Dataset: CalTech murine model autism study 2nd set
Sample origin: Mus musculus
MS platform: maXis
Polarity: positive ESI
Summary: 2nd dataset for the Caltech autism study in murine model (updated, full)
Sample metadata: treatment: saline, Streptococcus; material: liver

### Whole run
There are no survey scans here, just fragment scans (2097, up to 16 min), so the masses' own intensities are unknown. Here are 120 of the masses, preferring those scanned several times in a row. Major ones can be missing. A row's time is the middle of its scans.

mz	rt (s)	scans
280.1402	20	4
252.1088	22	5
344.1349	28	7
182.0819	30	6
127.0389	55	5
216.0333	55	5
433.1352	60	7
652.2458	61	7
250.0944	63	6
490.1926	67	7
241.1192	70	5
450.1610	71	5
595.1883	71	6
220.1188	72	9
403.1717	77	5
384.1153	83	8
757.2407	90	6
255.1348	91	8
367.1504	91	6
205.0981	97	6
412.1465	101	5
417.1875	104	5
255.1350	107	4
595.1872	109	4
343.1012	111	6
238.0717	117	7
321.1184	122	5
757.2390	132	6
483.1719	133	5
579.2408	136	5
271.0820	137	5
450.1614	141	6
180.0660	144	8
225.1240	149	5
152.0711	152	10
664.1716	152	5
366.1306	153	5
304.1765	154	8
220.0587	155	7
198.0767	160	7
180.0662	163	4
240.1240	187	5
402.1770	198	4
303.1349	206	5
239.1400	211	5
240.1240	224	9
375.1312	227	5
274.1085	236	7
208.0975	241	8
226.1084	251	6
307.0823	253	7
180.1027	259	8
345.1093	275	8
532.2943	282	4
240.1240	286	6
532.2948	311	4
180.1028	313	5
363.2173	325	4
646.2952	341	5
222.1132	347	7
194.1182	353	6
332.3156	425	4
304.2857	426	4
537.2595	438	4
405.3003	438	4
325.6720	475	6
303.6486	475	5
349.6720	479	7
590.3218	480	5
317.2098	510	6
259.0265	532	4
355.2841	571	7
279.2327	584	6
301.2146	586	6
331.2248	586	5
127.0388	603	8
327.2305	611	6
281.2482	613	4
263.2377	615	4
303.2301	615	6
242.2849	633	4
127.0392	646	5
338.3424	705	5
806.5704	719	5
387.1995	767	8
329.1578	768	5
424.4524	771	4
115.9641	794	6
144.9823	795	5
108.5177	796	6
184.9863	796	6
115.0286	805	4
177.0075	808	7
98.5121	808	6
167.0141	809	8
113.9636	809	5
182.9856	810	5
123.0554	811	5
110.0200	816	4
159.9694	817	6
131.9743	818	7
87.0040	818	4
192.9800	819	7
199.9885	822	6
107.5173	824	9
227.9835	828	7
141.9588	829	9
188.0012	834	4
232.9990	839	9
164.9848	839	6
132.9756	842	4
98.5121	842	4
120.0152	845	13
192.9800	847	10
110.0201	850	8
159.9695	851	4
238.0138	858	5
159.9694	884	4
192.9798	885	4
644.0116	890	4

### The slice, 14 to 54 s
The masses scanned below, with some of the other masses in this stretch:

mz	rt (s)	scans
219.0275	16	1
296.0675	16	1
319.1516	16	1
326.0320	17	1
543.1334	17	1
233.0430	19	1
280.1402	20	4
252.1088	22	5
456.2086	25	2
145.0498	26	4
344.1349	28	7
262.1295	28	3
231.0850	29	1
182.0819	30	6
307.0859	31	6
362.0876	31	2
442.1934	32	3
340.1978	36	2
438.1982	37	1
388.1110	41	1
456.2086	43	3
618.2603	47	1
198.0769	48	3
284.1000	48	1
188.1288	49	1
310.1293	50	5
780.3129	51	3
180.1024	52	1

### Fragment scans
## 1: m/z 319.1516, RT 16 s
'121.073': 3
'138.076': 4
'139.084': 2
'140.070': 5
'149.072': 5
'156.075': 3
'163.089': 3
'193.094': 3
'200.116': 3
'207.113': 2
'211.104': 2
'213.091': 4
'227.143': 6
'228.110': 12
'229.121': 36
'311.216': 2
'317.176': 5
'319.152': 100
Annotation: No formula scored well. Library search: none.

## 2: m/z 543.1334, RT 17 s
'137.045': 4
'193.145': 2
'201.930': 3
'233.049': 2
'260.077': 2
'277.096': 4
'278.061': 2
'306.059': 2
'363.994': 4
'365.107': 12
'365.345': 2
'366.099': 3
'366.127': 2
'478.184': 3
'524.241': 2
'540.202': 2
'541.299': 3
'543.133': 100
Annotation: Tentative formulas, best first: C17H28N4O14P+, score 0.11. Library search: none.

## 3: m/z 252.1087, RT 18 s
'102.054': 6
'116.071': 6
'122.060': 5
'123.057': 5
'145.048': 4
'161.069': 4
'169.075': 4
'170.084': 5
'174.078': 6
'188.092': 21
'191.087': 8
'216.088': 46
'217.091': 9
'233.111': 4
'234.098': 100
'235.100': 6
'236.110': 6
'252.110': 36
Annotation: Mass differences fit H2O to 234.098, 2 H2O to 216.088, CH2O2 + H2O to 188.092. Best ion formula, uncertain: C9H18NO7+.

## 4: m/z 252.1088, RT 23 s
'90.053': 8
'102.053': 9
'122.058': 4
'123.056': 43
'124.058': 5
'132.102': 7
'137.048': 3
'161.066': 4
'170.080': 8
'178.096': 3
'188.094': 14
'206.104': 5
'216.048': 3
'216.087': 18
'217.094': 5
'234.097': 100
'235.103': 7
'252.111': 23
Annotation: Mass differences fit 2 H2O to 216.087. The ion is C10H14N5O3+. This scan alone may not settle the call.

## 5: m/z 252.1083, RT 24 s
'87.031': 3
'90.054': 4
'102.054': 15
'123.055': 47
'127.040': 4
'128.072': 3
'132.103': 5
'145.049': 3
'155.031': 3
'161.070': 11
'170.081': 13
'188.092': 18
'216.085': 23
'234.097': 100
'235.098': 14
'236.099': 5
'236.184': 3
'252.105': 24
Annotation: Likely formula C9H17NO7 ([M+H]+, ion C9H18NO7+). Class: Carboxylic acids and derivatives.
Possible structures for C9H17NO7 [M+H]+ (probability):
- N-(1-Deoxy-1-fructosyl)alanine, CC(NCC1(O)OC(CO)C(O)C1O)C(=O)O: 0.20
- N-(1-deoxy-fructopyranos-1-yl)-alanine betaine, CC(NCC1(O)OCC(O)C(O)C1O)C(=O)O: 0.16
- CC(NC(C=O)C(O)C(O)C(O)CO)C(=O)O: 0.14
- CC(NCC(=O)C(O)C(O)C(O)CO)C(=O)O: 0.04
- something else: 0.46

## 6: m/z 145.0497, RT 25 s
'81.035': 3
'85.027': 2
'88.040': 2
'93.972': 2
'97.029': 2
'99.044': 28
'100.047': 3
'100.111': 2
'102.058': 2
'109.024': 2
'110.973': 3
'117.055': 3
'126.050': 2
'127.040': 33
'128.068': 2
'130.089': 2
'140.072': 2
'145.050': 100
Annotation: Mass differences fit H2O to 127.040, CO to 117.055, CH2O2 to 99.044. The ion is C6H9O4+. This scan alone may not settle the call.

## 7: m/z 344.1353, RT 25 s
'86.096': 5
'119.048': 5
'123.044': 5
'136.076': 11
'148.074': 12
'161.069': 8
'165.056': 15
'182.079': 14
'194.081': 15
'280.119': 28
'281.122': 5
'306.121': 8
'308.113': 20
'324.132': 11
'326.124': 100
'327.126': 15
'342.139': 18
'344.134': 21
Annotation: Mass differences fit H2O to 326.124, 2 H2O to 308.113, CH2O2 + H2O to 280.119. Tentatively N-(1-deoxy-fructopyranos-1-yl)-tyrosine betaine, O=C(O)C(Cc1ccc(O)cc1)NCC1(O)OCC(O)C(O)C1O or a related isomer (C15H21NO8, [M+H]+).
Possible structures for C15H21NO8 [M+H]+ (probability):
- N-(1-deoxy-fructopyranos-1-yl)-tyrosine betaine, O=C(O)C(Cc1ccc(O)cc1)NCC1(O)OCC(O)C(O)C1O: 0.24
- N-Fructosyl tyrosine, O=C(O)C(Cc1ccc(O)cc1)NCC1(O)OC(CO)C(O)C1O: 0.17
- something else: 0.59

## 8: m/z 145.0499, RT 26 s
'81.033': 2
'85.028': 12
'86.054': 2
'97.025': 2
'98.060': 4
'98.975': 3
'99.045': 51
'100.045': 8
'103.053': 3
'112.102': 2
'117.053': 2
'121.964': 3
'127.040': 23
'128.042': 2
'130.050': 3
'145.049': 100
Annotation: Mass differences fit H2O to 127.040, CH2O2 to 99.045, C2H4O2 to 85.028. The ion is C6H9O4+. This scan alone may not settle the call.

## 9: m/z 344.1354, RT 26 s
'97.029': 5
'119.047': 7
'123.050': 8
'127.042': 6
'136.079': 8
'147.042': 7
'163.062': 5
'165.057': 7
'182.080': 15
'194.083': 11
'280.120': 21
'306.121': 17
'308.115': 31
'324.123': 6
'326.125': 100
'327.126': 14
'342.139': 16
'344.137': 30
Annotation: Mass differences fit H2O to 326.125, 2 H2O to 308.115, CH2O2 + H2O to 280.120. Tentatively N-(1-deoxy-fructopyranos-1-yl)-tyrosine betaine, O=C(O)C(Cc1ccc(O)cc1)NCC1(O)OCC(O)C(O)C1O or a related isomer (C15H21NO8, [M+H]+).
Possible structures for C15H21NO8 [M+H]+ (probability):
- N-(1-deoxy-fructopyranos-1-yl)-tyrosine betaine, O=C(O)C(Cc1ccc(O)cc1)NCC1(O)OCC(O)C(O)C1O: 0.23
- N-Fructosyl tyrosine, O=C(O)C(Cc1ccc(O)cc1)NCC1(O)OC(CO)C(O)C1O: 0.17
- something else: 0.60

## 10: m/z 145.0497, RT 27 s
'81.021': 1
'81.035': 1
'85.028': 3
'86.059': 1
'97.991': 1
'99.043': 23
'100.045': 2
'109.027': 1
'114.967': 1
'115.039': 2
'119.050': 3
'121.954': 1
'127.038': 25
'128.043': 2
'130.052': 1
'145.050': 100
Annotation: Mass differences fit H2O to 127.038, C2H4O2 to 85.028. The ion is C6H9O4+. This scan alone may not settle the call.

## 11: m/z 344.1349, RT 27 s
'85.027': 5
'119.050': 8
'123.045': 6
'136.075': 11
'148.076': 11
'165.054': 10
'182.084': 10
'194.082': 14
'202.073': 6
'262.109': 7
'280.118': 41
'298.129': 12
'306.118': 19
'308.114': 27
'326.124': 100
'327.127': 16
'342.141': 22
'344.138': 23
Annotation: Mass differences fit H2O to 326.124, 2 H2O to 308.114, CH2O2 to 298.129, CH2O2 + H2O to 280.118. Tentatively N-(1-deoxy-fructopyranos-1-yl)-tyrosine betaine, O=C(O)C(Cc1ccc(O)cc1)NCC1(O)OCC(O)C(O)C1O or a related isomer (C15H21NO8, [M+H]+).
Possible structures for C15H21NO8 [M+H]+ (probability):
- N-(1-deoxy-fructopyranos-1-yl)-tyrosine betaine, O=C(O)C(Cc1ccc(O)cc1)NCC1(O)OCC(O)C(O)C1O: 0.24
- N-Fructosyl tyrosine, O=C(O)C(Cc1ccc(O)cc1)NCC1(O)OC(CO)C(O)C1O: 0.17
- something else: 0.59

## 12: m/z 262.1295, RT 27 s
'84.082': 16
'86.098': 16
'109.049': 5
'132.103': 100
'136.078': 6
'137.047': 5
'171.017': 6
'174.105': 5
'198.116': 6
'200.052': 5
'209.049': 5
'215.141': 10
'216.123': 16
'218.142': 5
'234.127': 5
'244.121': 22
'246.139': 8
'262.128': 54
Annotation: Mass differences fit CH2O2 to 216.123, C6H8O6 to 86.098. Best ion formula, uncertain: C11H20NO6+. Class: Carboxylic acids and derivatives.

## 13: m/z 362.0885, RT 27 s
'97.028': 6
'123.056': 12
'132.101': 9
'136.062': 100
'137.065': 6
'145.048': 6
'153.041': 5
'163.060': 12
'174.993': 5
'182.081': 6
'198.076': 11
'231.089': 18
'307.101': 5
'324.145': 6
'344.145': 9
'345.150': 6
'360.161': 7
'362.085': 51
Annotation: Best ion formula, uncertain: C11H17N5O7P+. This scan alone may not settle the call.

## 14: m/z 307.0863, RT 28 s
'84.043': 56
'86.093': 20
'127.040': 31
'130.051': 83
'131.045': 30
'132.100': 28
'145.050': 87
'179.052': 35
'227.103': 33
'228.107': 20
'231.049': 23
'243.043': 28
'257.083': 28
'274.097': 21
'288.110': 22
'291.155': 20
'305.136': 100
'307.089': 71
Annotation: No formula scored well. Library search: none.

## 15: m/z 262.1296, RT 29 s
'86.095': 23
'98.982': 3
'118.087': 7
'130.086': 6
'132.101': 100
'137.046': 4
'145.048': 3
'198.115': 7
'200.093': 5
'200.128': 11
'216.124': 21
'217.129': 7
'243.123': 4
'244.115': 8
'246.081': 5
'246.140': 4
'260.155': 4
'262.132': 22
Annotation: Mass differences fit CH2O2 to 216.124. Likely formula C11H19NO6 ([M+H]+, ion C11H20NO6+).

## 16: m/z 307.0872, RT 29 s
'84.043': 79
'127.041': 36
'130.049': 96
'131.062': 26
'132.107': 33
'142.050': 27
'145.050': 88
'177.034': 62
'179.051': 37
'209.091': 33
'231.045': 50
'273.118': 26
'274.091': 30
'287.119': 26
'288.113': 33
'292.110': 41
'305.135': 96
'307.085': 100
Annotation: No formula scored well. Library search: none.

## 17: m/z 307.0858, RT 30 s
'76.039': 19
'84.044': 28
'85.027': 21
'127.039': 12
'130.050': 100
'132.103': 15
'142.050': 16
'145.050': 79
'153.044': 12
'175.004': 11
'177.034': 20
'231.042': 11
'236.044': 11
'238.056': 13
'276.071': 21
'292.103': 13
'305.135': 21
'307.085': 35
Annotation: By mass alone: 142.050 C6H8NO3+, 84.044 C4H6NO+, 76.039 C2H6NO2+. Often a marker: 84.044 (glutamate or glutamine fragment); isomers are possible. Tentative formulas, best first: C13H15N4O3S+, score 0.24. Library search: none.

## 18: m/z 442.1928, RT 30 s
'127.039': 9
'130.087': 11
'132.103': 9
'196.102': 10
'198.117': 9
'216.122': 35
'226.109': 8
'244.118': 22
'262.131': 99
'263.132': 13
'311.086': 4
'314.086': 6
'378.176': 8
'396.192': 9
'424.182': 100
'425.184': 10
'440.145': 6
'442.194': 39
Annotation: Likely formula C17H31NO12 ([M+H]+, ion C17H32NO12+).

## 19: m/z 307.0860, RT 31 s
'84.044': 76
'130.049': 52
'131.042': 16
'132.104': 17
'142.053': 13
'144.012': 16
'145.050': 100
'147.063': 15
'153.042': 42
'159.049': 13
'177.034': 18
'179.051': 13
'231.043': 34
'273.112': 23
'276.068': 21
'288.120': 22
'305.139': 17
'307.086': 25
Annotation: Tentative formulas, best first: C13H15N4O3S+, score 0.23. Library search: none.

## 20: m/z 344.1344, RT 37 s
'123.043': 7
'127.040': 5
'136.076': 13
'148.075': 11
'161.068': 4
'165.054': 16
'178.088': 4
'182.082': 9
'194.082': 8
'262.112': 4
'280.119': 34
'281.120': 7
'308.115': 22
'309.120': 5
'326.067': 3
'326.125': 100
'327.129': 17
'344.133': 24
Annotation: The ion is C15H22NO8+. Class: Carboxylic acids and derivatives.

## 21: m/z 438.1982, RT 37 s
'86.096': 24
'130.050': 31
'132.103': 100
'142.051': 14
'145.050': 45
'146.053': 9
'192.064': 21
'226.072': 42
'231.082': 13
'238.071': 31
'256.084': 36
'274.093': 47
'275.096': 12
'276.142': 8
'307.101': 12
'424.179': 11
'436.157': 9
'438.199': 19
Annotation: Best ion formula, uncertain: C18H32NO11+.

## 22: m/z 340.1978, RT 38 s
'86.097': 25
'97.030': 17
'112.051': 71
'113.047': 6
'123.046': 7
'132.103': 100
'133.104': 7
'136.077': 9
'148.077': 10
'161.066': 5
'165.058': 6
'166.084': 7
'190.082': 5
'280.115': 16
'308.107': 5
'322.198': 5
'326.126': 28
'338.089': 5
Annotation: By mass alone: 136.077 C8H10NO+, 132.103 C6H14NO2+, 86.097 C5H12N+. Often a marker: 86.097 (leucine or isoleucine immonium); isomers are possible. No formula scored well. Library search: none.

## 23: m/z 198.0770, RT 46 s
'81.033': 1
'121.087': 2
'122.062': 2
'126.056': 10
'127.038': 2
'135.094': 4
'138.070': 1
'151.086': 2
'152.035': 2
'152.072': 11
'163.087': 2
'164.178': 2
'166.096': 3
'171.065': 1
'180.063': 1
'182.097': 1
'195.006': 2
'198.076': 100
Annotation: Mass differences fit HCN to 171.065, CH2O2 to 152.072, C2H6O to 152.035. Likely formula C9H11NO4 ([M+H]+, ion C9H12NO4+).

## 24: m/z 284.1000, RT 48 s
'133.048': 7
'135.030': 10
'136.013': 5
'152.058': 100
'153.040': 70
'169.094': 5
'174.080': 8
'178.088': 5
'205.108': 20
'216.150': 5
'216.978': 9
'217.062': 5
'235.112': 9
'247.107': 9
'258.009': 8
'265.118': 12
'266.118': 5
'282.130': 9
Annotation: Likely formula C10H13N5O5 ([M+H]+, ion C10H14N5O5+).
Possible structures for C10H13N5O5 [M+H]+ (probability):
- Guanosine, Nc1nc2c(ncn2C2OC(CO)C(O)C2O)c(=O)[nH]1: 0.21
- Nc1nc2c(ncn2CC2OC(O)C(O)C2O)c(=O)[nH]1: 0.08
- 7-beta-Ribofuranosylguanine, Nc1nc2ncn(C3OC(CO)C(O)C3O)c2c(=O)[nH]1: 0.06
- something else: 0.65

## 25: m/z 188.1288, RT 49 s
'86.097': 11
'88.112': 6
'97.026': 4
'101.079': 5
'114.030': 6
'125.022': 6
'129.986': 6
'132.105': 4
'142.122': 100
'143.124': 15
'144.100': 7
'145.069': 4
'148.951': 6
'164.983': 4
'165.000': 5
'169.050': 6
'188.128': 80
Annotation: Likely formula C9H17NO3 ([M+H]+, ion C9H18NO3+). Class: Carboxylic acids and derivatives.

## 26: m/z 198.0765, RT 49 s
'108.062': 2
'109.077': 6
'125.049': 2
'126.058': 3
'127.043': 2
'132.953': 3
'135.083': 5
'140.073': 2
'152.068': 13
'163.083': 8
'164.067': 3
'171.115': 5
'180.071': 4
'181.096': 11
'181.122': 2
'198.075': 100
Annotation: Best ion formula, uncertain: C9H12NO4+. This scan alone may not settle the call.

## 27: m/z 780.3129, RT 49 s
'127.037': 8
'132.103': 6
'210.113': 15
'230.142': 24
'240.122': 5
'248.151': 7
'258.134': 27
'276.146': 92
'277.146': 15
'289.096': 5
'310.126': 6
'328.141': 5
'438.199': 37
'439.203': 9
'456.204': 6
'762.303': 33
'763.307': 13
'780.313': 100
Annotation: Mass differences fit H2O to 762.303. Likely formula C30H53NO22 ([M+H]+, ion C30H54NO22+).

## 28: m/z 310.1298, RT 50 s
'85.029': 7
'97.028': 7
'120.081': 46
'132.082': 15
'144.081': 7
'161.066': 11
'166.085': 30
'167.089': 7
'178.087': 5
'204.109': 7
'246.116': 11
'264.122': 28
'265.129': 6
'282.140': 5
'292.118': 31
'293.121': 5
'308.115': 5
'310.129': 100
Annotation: Mass differences fit H2O to 292.118, C5H8O4 to 178.087. Likely formula C15H19NO6 ([M+H]+, ion C15H20NO6+).

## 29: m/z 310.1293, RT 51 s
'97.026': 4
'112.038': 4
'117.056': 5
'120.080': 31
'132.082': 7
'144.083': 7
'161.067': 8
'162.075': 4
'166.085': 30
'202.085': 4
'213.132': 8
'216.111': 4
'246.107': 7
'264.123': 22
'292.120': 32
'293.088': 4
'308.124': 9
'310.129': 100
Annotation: Mass differences fit H2O to 292.120, CH2O2 to 264.123. Likely formula C15H19NO6 ([M+H]+, ion C15H20NO6+).

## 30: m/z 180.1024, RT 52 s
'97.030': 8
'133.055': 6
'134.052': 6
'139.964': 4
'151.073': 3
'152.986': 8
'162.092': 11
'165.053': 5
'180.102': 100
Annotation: Mass differences fit H2O to 162.092. Likely formula C10H13NO2 ([M+H]+, ion C10H14NO2+).

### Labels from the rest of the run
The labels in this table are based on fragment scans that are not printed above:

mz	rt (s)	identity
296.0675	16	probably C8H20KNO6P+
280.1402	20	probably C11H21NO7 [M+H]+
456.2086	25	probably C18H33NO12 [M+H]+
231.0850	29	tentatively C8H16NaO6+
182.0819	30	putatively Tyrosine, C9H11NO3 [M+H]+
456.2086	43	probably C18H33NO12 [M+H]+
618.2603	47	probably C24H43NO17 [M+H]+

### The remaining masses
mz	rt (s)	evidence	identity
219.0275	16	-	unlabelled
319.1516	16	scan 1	unlabelled
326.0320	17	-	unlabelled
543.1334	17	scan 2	unlabelled
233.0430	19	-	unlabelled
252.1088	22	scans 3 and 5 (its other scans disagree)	probably C9H17NO7 [M+H]+
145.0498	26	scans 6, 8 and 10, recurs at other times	probably C6H9O4+ (perhaps background, or a peak's tail)
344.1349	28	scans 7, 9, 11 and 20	tentatively N-(1-deoxy-fructopyranos-1-yl)-tyrosine betaine or an isomer, C15H21NO8 [M+H]+
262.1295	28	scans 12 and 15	probably C11H19NO6 [M+H]+
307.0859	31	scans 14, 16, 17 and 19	unlabelled
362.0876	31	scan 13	tentatively C11H17N5O7P+
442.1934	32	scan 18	probably C17H31NO12 [M+H]+
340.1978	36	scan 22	unlabelled
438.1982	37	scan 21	tentatively C18H32NO11+
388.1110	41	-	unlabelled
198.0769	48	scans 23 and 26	probably C9H11NO4 [M+H]+
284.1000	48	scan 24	probably C10H13N5O5 [M+H]+
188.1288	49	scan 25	probably C9H17NO3 [M+H]+
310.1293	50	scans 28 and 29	probably C15H19NO6 [M+H]+
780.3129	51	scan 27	probably C30H53NO22 [M+H]+
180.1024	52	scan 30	probably C10H13NO2 [M+H]+